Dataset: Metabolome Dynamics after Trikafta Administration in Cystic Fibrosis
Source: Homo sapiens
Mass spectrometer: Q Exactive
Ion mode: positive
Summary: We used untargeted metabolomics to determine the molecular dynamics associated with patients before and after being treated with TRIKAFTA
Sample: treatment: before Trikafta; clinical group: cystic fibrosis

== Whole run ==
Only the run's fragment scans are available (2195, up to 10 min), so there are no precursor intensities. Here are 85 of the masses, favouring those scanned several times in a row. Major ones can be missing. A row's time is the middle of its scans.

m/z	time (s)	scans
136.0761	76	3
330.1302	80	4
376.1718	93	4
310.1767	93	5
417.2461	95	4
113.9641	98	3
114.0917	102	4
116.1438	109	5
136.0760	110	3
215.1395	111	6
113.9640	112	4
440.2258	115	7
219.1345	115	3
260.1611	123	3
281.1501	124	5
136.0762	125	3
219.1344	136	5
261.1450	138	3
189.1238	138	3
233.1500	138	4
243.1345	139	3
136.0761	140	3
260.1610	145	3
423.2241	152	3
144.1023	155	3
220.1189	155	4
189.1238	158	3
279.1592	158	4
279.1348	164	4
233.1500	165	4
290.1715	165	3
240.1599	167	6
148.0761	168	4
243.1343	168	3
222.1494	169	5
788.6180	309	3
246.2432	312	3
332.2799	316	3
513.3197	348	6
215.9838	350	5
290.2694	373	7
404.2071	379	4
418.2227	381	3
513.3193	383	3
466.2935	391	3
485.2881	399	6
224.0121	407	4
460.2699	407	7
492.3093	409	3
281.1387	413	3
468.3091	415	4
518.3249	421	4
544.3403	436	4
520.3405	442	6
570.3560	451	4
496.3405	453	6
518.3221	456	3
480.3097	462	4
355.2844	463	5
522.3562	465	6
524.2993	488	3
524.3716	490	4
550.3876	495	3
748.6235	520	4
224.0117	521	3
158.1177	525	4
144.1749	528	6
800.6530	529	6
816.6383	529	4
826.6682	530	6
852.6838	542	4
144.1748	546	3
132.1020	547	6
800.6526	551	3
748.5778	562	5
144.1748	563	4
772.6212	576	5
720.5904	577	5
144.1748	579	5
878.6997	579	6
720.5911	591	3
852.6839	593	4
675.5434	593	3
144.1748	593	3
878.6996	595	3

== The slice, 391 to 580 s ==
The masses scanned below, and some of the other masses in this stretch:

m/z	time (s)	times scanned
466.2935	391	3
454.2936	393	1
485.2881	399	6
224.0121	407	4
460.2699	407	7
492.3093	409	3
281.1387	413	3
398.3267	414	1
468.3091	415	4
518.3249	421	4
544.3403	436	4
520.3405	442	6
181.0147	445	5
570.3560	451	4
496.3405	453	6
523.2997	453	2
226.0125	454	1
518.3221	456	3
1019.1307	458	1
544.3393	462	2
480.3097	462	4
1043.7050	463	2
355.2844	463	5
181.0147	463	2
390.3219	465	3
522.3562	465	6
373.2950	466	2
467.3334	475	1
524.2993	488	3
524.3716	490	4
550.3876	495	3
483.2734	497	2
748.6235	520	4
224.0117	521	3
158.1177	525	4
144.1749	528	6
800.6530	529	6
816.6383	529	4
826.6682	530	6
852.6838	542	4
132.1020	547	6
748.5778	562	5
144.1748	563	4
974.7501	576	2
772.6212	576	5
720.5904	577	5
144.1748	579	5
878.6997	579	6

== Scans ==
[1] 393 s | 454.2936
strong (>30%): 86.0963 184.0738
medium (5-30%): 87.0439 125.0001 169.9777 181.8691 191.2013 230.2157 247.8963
A weak lead: LPC 13:0 or its isomer PC O-13:0, C21H44NO7P, [M+H]+.
Peak formulas, by exact mass: 184.0738 = C5H15NO4P+; 125.0001 = C2H6O4P+; 87.0439 = C4H7O2+; 86.0963 = C5H12N+

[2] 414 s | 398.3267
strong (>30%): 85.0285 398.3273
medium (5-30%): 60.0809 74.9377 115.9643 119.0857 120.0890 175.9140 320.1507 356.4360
Ion formula probably C23H44NO4+. Class: Fatty Acyls.
Peak formulas, by exact mass: 398.3273 = precursor; 119.0857 = C9H11+; 85.0285 = C4H5O2+; 60.0809 = C3H10N+

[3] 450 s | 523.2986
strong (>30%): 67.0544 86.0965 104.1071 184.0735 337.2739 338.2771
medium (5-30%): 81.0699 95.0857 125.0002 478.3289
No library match. No formula scored well. Small ions: 104.1071 C5H14NO+, 95.0857 C7H11+, 86.0965 C5H12N+, 81.0699 C6H9+, 67.0544 C5H7+.

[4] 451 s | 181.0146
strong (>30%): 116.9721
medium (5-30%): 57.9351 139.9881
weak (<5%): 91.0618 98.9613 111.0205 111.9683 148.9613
Likely inorganic or metal-containing ion.

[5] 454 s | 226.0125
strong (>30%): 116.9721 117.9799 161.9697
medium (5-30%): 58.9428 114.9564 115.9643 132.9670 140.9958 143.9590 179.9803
Likely inorganic or metal-containing ion.

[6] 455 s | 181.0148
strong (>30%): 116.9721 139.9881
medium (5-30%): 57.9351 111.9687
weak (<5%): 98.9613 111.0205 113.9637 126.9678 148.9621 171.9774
Likely inorganic or metal-containing ion.

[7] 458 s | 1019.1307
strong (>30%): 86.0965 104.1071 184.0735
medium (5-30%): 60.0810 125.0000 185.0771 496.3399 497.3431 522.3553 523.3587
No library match. No formula scored well. Small ions: 104.1071 C5H14NO+, 86.0965 C5H12N+, 60.0810 C3H10N+.

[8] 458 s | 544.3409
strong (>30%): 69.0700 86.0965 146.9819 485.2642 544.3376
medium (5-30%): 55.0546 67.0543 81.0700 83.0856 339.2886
Probably LPC 18:1, C26H52NO7P, as [M+Na]+.
Peak formulas, by exact mass: 544.3376 = precursor; 485.2642 = C23H43NaO7P+ loss of C3H9N; 146.9819 = C2H5NaO4P+; 86.0965 = C5H12N+; 83.0856 = C6H11+; 81.0700 = C6H9+; 69.0700 = C5H9+; 67.0543 = C5H7+; 55.0546 = C4H7+

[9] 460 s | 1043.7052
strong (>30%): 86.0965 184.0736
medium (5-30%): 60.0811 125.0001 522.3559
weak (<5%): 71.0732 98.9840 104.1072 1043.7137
Comes out with scan 8, and together they fit one molecule, C26H52NO7P, as [M+Na]+ there and [2M+H]+ here. Probably LPC 18:1, C26H52NO7P, as [2M+H]+. This ion alone may not settle the call.
Peak formulas, by exact mass: 1043.7137 = precursor; 184.0736 = C5H15NO4P+; 125.0001 = C2H6O4P+; 104.1072 = C5H14NO+; 86.0965 = C5H12N+; 60.0811 = C3H10N+

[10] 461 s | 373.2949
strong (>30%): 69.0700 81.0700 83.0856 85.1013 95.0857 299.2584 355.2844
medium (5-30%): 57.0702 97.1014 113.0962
Probably MG 18:1;O, C21H40O5, as [M+H]+.
Peak formulas, by exact mass: 355.2844 = C21H39O4+ loss of H2O; 299.2584 = C18H35O3+ loss of C3H6O2; 113.0962 = C7H13O+; 97.1014 = C7H13+; 95.0857 = C7H11+; 85.1013 = C6H13+; 83.0856 = C6H11+; 81.0700 = C6H9+; 69.0700 = C5H9+; 57.0702 = C4H9+

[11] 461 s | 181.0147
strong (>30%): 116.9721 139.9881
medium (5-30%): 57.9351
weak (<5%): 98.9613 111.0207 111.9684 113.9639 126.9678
Likely inorganic or metal-containing ion.

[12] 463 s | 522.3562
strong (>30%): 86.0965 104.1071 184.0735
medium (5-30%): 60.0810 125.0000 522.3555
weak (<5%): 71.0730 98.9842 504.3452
Elutes with scan 8, and together they fit one molecule, C26H52NO7P, as [M+Na]+ there and [M+H]+ here. [M+H]+ of LPC 18:1, C26H52NO7P (rule-based lipid annotation). The chain is known only by its carbons and double bonds.
Peak formulas, by exact mass: 522.3555 = precursor; 184.0735 = C5H15NO4P+; 125.0000 = C2H6O4P+; 104.1071 = C5H14NO+; 86.0965 = C5H12N+; 60.0810 = C3H10N+

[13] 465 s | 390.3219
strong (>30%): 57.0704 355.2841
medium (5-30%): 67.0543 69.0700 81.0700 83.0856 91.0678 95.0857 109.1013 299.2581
Comes out with scan 10, and the two masses fit one molecule, C21H40O5, as [M+H]+ there and [M+NH4]+ here. A weak lead: MG 18:1;O, C21H40O5, [M+NH4]+.
Peak formulas, by exact mass: 355.2841 = C21H39O4+ loss of H2O + NH3; 299.2581 = C18H35O3+ loss of C3H9NO2; 109.1013 = C8H13+; 95.0857 = C7H11+; 83.0856 = C6H11+; 81.0700 = C6H9+; 69.0700 = C5H9+; 67.0543 = C5H7+; 57.0704 = C4H9+

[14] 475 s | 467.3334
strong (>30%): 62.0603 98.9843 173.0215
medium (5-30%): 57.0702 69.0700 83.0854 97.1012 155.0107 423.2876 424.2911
A weak lead: LPE O-18:1, C23H48NO6P, [M+H]+. The selected precursor is its M+1 isotope peak.

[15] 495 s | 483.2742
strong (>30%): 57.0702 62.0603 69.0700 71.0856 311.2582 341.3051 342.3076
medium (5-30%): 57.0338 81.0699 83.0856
Likely formula C22H43O9P ([M+H]+, ion C22H44O9P+). A better scan would help confirm this.
Peak formulas, by exact mass: 341.3051 = C21H41O3+ loss of CH3O6P; 311.2582 = C19H35O3+ loss of C3H9O6P; 83.0856 = C6H11+; 81.0699 = C6H9+; 71.0856 = C5H11+; 69.0700 = C5H9+; 57.0702 = C4H9+; 57.0338 = C3H5O+

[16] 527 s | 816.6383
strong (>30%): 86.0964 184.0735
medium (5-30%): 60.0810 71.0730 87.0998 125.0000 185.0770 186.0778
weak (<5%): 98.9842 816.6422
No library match. No formula scored well. Small ions: 86.0964 C5H12N+, 60.0810 C3H10N+.

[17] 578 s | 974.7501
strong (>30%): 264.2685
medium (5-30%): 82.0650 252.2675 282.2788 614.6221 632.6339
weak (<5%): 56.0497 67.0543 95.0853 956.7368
Likely formula C54H103NO13 ([M+H]+, ion C54H104NO13+).
Peak formulas, by exact mass: 956.7368 = C54H102NO12+ loss of H2O; 632.6339 = C42H82NO2+; 614.6221 = C42H80NO+; 282.2788 = C18H36NO+; 264.2685 = C18H34N+; 82.0650 = C5H8N+; 56.0497 = C3H6N+

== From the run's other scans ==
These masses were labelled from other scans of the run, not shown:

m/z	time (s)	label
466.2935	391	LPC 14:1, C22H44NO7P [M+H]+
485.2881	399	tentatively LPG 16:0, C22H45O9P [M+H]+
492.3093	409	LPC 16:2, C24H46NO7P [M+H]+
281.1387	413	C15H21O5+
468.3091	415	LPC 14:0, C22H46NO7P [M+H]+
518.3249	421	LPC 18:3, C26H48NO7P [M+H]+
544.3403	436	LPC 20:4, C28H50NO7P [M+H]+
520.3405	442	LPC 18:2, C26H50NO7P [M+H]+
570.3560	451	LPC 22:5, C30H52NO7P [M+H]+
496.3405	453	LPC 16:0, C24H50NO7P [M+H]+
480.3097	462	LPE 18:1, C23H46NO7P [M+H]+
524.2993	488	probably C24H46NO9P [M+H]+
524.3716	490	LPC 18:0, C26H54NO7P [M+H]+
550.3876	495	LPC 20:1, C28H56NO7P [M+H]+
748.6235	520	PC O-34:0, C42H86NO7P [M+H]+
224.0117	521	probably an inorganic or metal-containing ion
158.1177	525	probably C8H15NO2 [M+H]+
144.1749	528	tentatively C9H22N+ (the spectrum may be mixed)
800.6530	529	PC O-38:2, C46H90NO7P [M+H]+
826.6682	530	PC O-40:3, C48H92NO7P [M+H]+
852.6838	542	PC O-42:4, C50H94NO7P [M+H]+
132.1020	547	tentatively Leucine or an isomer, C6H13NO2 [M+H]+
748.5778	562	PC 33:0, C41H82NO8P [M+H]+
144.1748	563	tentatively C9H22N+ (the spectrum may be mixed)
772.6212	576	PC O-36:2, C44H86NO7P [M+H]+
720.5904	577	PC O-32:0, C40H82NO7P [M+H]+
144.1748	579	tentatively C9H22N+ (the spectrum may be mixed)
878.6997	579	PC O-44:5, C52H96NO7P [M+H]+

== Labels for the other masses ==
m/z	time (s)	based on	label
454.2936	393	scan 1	tentatively LPC 13:0 or its isomer PC O-13:0, C21H44NO7P [M+H]+
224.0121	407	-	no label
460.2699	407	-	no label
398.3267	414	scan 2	tentatively C23H44NO4+
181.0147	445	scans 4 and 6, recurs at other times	probably an inorganic or metal-containing ion (perhaps background, or a peak's tail)
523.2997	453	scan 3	no label
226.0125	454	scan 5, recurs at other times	probably an inorganic or metal-containing ion (perhaps background, or a peak's tail)
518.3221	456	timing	probably [M+Na]+ of the molecule that gives 496.3405 (LPC 16:0)
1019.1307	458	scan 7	no label
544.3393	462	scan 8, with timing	probably [M+Na]+ of the molecule that gives 522.3562 (LPC 18:1)
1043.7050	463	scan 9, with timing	probably [2M+H]+ of the molecule that gives 522.3562 (LPC 18:1)
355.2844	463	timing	probably [M+H-H2O]+ of the molecule that gives 373.2950 (likely MG 18:1;O)
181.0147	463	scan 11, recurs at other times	probably an inorganic or metal-containing ion (perhaps background, or a peak's tail)
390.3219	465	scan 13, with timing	probably [M+NH4]+ of the molecule that gives 373.2950 (likely MG 18:1;O)
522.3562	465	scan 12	LPC 18:1, C26H52NO7P [M+H]+
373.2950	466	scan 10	likely MG 18:1;O, C21H40O5 [M+H]+
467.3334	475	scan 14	perhaps an isotope peak of C23H49NO6P+
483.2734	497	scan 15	probably C22H43O9P [M+H]+
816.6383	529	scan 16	no label
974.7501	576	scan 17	probably C54H103NO13 [M+H]+

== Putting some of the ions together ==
- At 453 s, 2 masses probably come from one molecule, LPC 16:0 (C24H50NO7P): 496.3405 [M+H]+ and 518.3221 [M+Na]+.
- At 465 s, 3 masses probably come from one molecule, LPC 18:1 (C26H52NO7P): 522.3562 [M+H]+, 544.3393 [M+Na]+ and 1043.7050 [2M+H]+.
- At 466 s, 3 masses probably come from one molecule, likely MG 18:1;O (C21H40O5): 373.2950 [M+H]+, 390.3219 [M+NH4]+ and 355.2844 [M+H-H2O]+.